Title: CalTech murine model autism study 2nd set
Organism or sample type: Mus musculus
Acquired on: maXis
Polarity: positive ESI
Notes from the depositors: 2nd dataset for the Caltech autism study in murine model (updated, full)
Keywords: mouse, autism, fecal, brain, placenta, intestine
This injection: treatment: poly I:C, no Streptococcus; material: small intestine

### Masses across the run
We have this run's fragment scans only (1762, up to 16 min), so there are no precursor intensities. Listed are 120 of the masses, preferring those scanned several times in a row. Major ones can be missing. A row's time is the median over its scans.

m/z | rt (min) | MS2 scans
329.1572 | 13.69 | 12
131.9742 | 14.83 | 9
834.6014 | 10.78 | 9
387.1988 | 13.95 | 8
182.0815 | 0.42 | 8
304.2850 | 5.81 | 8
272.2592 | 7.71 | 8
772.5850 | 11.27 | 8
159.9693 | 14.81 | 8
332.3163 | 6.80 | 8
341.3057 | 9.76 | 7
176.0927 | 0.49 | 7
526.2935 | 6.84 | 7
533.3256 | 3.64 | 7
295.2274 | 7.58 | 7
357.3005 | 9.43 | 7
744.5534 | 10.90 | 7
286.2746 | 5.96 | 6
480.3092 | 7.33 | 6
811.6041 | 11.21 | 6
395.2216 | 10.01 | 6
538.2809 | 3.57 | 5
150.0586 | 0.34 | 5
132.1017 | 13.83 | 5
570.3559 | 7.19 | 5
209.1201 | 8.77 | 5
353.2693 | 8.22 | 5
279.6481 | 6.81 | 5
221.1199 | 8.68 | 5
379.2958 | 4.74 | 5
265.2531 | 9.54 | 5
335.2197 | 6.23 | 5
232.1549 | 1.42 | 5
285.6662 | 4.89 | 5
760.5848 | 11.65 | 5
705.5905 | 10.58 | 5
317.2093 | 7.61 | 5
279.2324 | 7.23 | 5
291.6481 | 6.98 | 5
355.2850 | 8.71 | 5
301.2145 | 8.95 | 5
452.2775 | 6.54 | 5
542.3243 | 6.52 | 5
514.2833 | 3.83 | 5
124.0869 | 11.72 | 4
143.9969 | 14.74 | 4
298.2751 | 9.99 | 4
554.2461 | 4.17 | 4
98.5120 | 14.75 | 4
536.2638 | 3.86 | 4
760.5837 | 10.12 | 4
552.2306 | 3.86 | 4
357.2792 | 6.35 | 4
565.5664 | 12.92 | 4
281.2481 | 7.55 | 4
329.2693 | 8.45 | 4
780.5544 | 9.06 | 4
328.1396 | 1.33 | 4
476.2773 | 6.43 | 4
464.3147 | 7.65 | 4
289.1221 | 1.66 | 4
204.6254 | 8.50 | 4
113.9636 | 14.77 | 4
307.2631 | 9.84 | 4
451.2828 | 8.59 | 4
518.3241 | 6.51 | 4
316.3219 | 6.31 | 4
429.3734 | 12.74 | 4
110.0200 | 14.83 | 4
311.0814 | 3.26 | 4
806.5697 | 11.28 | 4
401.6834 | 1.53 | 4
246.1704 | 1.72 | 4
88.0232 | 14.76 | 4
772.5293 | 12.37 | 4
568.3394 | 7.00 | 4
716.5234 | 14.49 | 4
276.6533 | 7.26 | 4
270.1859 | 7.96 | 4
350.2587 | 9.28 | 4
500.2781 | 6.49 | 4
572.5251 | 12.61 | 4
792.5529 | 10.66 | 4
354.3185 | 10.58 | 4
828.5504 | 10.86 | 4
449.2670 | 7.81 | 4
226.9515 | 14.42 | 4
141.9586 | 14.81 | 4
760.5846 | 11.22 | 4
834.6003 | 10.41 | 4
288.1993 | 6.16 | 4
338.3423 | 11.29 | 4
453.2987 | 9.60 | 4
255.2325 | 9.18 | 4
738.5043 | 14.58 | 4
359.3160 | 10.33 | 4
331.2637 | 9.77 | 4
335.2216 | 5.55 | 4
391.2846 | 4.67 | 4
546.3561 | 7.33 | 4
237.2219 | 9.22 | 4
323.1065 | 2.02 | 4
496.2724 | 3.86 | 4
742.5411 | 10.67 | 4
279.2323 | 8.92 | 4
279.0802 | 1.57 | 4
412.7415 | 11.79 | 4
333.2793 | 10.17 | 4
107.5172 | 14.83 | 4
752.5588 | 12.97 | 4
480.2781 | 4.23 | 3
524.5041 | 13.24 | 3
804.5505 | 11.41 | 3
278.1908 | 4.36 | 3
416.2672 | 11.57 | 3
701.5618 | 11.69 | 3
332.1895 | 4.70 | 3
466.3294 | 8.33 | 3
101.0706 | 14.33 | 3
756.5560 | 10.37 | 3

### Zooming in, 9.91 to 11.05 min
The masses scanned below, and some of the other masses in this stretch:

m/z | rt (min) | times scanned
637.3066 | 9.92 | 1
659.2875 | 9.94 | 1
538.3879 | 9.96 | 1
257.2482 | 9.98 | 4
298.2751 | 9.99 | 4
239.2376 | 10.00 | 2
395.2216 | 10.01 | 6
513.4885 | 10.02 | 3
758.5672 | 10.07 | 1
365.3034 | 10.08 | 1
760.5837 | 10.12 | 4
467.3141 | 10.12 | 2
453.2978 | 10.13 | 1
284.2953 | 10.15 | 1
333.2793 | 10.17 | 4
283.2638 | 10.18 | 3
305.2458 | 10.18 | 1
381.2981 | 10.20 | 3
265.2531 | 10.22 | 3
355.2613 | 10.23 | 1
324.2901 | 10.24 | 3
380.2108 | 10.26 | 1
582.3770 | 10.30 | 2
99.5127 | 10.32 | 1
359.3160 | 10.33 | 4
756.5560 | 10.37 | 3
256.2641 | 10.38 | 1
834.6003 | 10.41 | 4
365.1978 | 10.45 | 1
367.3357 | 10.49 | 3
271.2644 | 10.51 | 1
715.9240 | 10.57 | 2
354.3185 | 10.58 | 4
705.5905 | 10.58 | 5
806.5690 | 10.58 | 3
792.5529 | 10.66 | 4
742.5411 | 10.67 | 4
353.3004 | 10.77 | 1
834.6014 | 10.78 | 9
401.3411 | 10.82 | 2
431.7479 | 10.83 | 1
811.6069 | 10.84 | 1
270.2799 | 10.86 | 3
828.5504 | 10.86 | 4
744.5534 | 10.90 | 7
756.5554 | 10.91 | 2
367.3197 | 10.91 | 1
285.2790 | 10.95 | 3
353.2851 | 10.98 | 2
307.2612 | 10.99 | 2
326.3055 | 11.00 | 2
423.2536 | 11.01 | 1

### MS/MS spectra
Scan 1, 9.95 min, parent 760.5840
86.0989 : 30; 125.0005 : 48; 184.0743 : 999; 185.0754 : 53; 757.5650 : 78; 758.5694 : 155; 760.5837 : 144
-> phosphatidylcholine; PC 34:1; C42H82NO8P; [M+H]+. Only the total of carbons and double bonds is known.
Annotated peaks:
760.5837 precursor
184.0743 C5H15NO4P+
125.0005 C2H6O4P+

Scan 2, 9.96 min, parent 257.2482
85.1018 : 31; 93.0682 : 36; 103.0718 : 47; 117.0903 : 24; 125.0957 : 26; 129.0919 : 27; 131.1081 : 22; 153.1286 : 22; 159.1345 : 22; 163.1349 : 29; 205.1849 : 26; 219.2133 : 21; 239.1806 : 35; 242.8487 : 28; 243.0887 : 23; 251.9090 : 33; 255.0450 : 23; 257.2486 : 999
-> Best ion formula, uncertain: C16H33O2+. May be an in-source fragment.

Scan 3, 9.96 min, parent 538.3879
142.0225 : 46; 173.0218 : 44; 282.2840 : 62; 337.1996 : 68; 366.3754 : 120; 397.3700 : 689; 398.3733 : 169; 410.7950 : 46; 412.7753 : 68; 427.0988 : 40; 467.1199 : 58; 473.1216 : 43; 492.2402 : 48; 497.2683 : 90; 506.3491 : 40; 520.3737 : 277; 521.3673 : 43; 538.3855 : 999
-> [M+H]+ of LPE 22:0, C27H56NO7P (rule-based lipid annotation). The spectrum gives chain length, not branching or attachment site.
Annotated peaks:
538.3855 precursor
173.0218 C3H10O6P+

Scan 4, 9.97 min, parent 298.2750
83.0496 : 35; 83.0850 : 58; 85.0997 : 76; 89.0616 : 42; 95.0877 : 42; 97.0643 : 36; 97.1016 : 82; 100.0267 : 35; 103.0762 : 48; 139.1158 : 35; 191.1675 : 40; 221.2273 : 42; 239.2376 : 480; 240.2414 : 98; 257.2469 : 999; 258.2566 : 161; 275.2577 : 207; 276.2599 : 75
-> Composition C18H36NO2+; not identified further.
Annotated peaks:
257.2469 C16H33O2+
239.2376 C16H31O+
221.2273 C16H29+
103.0762 C5H11O2+
97.1016 C7H13+
83.0850 C6H11+

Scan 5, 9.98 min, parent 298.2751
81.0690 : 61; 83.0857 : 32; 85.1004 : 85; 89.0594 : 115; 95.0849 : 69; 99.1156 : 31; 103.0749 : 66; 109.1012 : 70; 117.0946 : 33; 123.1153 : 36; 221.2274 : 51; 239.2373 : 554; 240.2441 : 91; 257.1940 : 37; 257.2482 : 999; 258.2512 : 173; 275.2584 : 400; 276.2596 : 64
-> Composition C18H36NO2+; not identified further.
Annotated peaks:
257.2482 C16H33O2+
239.2373 C16H31O+
221.2274 C16H29+
109.1012 C8H13+
103.0749 C5H11O2+
95.0849 C7H11+
85.1004 C6H13+
81.0690 C6H9+

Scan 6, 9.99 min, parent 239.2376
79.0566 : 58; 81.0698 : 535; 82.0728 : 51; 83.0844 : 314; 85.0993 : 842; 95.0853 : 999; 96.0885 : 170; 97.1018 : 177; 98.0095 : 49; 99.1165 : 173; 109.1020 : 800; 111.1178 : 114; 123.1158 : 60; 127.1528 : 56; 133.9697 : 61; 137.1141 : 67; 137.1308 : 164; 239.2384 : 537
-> Likely formula C16H32O2 ([M+H-H2O]+, ion C16H31O+). Class: Fatty Acyls. A better scan would help confirm this.
Annotated peaks:
239.2384 precursor
111.1178 C8H15+
109.1020 C8H13+
99.1165 C7H15+
97.1018 C7H13+
95.0853 C7H11+
81.0698 C6H9+
Possible structures for C16H32O2 [M+H-H2O]+ (probability):
Palmitic acid, CCCCCCCCCCCCCCCC(=O)O: 0.42
2,3-dimethyltetradecanoic acid, CCCCCCCCCCCC(C)C(C)C(=O)O: 0.03
other: 0.55

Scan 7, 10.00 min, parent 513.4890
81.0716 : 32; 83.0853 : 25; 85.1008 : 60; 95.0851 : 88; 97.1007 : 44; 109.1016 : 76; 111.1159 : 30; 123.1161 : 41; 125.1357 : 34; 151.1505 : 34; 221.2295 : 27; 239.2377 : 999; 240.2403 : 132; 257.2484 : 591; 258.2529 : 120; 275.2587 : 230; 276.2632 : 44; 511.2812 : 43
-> Appears at about the same time as scan 6, and the two masses fit one molecule, C16H32O2, as [M+H-H2O]+ there and [2M+H]+ here. That would make the ion C32H65O4+.
Annotated peaks:
275.2587 C16H35O3+
257.2484 C16H33O2+
239.2377 C16H31O+
123.1161 C9H15+
109.1016 C8H13+
97.1007 C7H13+
95.0851 C7H11+
85.1008 C6H13+

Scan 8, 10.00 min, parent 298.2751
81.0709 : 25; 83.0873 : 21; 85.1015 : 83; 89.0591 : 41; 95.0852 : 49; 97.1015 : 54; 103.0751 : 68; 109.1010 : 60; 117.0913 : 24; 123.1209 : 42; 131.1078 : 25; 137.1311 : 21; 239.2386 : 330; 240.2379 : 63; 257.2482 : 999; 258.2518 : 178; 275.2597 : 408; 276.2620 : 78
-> Composition C18H36NO2+; not identified further.
Annotated peaks:
257.2482 C16H33O2+
109.1010 C8H13+
103.0751 C5H11O2+
97.1015 C7H13+
95.0852 C7H11+
85.1015 C6H13+

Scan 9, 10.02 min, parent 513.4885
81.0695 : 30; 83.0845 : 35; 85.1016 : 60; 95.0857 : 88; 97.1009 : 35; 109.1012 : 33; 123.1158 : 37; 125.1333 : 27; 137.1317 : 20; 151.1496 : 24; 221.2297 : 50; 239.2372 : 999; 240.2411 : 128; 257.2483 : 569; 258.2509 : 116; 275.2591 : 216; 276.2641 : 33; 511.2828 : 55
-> Elutes with scan 6, and together they fit one molecule, C16H32O2, as [M+H-H2O]+ there and [2M+H]+ here. That would make the ion C32H65O4+.
Annotated peaks:
275.2591 C16H35O3+
257.2483 C16H33O2+
239.2372 C16H31O+
95.0857 C7H11+
85.1016 C6H13+

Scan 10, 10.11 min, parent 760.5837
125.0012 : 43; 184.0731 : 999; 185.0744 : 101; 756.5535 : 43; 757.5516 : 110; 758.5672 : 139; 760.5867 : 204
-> Fragments are those of a phosphatidylcholine. Mass fits PC 34:1, C42H82NO8P, as [M+H]+.
Annotated peaks:
760.5867 precursor
184.0731 C5H15NO4P+

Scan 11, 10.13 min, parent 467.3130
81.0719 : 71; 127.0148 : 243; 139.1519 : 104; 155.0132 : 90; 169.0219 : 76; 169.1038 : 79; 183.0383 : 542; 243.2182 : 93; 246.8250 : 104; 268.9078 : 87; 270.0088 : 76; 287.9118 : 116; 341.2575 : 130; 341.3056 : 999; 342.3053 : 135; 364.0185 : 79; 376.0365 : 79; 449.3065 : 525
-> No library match. No formula scored well.

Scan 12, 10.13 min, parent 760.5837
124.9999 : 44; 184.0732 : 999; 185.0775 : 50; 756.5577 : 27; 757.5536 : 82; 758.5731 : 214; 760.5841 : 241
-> Lipid: PC 34:1 (C42H82NO8P, [M+H]+).
Annotated peaks:
760.5841 precursor
184.0732 C5H15NO4P+
124.9999 C2H6O4P+

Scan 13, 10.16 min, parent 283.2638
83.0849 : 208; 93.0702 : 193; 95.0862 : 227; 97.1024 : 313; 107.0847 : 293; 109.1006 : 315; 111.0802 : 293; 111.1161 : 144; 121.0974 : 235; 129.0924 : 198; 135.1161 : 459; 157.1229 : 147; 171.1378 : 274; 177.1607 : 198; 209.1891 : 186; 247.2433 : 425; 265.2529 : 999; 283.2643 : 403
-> Composition C18H35O2+; not identified further.
Annotated peaks:
283.2643 precursor
265.2529 C18H33O+
171.1378 C10H19O2+
157.1229 C9H17O2+
135.1161 C10H15+
111.1161 C8H15+
111.0802 C7H11O+
109.1006 C8H13+
107.0847 C8H11+
95.0862 C7H11+
93.0702 C7H9+
83.0849 C6H11+

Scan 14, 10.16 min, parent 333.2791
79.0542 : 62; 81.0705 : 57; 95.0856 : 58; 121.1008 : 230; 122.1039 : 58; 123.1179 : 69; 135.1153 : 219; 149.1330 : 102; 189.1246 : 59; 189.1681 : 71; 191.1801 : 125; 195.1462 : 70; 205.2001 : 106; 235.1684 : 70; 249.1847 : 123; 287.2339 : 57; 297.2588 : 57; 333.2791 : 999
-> Composition C22H37O2+; not identified further.

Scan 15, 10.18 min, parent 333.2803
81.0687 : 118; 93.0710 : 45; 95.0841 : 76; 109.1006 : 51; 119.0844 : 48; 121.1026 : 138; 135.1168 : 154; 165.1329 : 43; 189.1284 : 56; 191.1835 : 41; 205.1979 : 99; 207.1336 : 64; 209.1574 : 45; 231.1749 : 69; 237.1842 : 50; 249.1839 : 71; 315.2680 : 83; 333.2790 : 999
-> Best ion formula, uncertain: C22H37O2+.

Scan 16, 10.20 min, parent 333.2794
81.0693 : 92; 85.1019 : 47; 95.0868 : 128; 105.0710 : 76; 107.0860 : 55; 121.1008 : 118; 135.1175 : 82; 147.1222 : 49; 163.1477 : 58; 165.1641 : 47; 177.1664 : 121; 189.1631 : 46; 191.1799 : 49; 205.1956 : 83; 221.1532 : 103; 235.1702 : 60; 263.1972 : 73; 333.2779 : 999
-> Composition C22H37O2+; not identified further.

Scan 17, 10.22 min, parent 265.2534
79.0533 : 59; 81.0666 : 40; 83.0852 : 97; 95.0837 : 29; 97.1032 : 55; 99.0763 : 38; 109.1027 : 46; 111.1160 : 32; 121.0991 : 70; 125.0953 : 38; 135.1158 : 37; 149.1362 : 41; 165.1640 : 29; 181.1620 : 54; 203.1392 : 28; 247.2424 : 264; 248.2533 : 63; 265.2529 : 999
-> Likely the lipid FA 18:1 (C18H34O2, [M+H-H2O]+).
Annotated peaks:
265.2529 precursor
247.2424 C18H31+
165.1640 C12H21+
125.0953 C8H13O+
111.1160 C8H15+
83.0852 C6H11+
79.0533 C6H7+

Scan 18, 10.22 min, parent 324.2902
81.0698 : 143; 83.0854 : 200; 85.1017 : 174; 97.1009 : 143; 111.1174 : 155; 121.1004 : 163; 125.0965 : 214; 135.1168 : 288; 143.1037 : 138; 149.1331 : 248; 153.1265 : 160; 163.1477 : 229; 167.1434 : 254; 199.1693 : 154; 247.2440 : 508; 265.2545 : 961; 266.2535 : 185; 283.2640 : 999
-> Best ion formula, uncertain: C20H38NO2+.
Annotated peaks:
283.2640 C18H35O2+
199.1693 C12H23O2+
167.1434 C11H19O+
163.1477 C12H19+
153.1265 C10H17O+
149.1331 C11H17+
135.1168 C10H15+
125.0965 C8H13O+
121.1004 C9H13+
111.1174 C8H15+
97.1009 C7H13+
85.1017 C6H13+
83.0854 C6H11+
81.0698 C6H9+

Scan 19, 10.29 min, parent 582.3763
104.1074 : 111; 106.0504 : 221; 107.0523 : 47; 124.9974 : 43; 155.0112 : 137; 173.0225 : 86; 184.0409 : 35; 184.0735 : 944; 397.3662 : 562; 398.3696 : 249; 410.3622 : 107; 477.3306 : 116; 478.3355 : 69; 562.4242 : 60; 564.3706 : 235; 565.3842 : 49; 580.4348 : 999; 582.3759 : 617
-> Composition C28H57NO9P+; not identified further.

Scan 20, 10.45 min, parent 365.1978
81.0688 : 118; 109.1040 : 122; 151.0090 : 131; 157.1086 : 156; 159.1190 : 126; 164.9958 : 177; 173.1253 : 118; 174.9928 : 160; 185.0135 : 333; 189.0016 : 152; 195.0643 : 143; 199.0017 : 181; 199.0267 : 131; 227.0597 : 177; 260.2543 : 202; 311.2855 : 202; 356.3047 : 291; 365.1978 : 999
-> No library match. No formula scored well. Low-mass fragments fit 157.1086 C6H13N4O+.

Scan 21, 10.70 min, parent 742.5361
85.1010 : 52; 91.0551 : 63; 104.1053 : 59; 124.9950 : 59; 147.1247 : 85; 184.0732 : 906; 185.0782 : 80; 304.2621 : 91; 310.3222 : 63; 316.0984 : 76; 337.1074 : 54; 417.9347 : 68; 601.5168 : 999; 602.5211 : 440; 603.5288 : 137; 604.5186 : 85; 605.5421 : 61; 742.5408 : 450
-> Best ion formula, uncertain: C39H78NNaO8P+. Class: Glycerophospholipids.
Annotated peaks:
742.5408 precursor
601.5168 C37H70NaO4+
304.2621 C18H35NNaO+
91.0551 C7H7+
85.1010 C6H13+

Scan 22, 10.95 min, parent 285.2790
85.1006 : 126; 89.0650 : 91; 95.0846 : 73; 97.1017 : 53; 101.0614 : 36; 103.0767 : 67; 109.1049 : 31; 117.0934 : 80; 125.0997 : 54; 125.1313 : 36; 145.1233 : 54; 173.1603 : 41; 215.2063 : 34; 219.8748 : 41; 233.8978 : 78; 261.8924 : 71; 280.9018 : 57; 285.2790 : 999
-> Tentatively the lipid FA 18:0 (C18H36O2, [M+H]+).

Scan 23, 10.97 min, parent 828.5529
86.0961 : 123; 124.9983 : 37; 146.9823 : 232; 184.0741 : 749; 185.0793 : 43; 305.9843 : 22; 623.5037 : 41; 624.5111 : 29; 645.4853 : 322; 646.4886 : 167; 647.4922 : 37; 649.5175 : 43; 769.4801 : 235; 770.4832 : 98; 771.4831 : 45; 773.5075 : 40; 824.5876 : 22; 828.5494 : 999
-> Best ion formula, uncertain: C46H80NNaO8P+. Class: Glycerophospholipids.
Annotated peaks:
828.5494 precursor
773.5075 C43H75NaO8P+
769.4801 C43H71NaO8P+
146.9823 C2H5NaO4P+
86.0961 C5H12N+

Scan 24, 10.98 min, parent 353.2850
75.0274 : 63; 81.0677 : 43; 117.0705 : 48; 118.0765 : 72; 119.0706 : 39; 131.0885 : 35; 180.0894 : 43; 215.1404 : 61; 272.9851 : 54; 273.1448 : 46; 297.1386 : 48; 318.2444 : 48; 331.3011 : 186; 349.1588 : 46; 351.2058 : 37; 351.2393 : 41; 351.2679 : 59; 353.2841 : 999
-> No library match. No formula scored well. Low-mass fragments fit 119.0706 C5H11O3+, 117.0705 C9H9+.

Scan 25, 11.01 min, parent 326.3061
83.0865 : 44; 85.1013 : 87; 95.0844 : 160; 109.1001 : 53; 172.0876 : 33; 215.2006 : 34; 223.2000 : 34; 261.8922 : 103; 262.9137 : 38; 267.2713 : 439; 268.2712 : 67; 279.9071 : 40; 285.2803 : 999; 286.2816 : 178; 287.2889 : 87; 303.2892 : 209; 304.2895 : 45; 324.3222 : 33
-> Composition C20H40NO2+; not identified further. A better scan would help confirm this.

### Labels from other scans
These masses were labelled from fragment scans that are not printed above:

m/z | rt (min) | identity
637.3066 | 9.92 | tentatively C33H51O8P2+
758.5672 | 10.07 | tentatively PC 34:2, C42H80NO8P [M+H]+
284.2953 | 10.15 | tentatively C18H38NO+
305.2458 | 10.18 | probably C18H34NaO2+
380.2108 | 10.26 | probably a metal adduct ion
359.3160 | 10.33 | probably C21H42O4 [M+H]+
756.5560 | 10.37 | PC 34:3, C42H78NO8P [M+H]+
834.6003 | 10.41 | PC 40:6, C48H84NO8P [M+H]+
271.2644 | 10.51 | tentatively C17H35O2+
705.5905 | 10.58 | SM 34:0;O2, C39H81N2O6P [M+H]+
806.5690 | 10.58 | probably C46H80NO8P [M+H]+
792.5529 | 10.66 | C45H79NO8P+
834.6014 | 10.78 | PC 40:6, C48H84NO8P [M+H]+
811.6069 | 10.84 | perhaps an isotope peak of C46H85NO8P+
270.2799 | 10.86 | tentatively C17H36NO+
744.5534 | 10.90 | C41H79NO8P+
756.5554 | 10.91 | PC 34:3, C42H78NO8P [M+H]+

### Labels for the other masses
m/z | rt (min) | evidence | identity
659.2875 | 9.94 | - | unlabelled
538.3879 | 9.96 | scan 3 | LPE 22:0, C27H56NO7P [M+H]+
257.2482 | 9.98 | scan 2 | tentatively C16H33O2+
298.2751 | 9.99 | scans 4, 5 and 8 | C18H36NO2+
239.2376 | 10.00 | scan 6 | probably C16H32O2 [M+H-H2O]+
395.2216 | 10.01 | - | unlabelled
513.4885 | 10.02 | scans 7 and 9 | C32H65O4+
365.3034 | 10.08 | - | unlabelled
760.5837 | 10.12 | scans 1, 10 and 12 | PC 34:1, C42H82NO8P [M+H]+
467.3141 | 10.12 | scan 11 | unlabelled
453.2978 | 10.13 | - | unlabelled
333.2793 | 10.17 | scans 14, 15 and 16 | probably C22H37O2+
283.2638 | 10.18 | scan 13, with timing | probably [M+H]+ of the molecule that gives 265.2531 (likely FA 18:1)
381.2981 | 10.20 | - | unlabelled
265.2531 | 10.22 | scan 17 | likely FA 18:1, C18H34O2 [M+H-H2O]+
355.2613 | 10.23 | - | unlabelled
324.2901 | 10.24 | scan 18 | tentatively C20H38NO2+
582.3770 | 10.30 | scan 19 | probably C28H57NO9P+
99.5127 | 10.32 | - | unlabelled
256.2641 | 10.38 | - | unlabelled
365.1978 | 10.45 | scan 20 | unlabelled
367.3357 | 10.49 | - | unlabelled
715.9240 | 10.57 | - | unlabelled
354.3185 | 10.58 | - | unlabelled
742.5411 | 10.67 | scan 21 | tentatively C39H78NNaO8P+
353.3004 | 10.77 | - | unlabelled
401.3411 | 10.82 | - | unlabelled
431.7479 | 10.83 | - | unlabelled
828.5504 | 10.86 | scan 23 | tentatively C46H80NNaO8P+
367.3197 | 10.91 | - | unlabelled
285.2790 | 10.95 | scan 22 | tentatively FA 18:0, C18H36O2 [M+H]+
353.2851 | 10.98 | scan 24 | unlabelled
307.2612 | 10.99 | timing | probably [M+Na]+ of the molecule that gives 285.2790 (tentatively FA 18:0)
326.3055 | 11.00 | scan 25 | probably C20H40NO2+
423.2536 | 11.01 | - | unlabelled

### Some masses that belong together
- At 10.22 min, 2 masses probably come from one molecule, likely FA 18:1 (C18H34O2): 265.2531 [M+H-H2O]+ and 283.2638 [M+H]+.
- At 10.95 min, 2 masses probably come from one molecule, tentatively FA 18:0 (C18H36O2): 285.2790 [M+H]+ and 307.2612 [M+Na]+.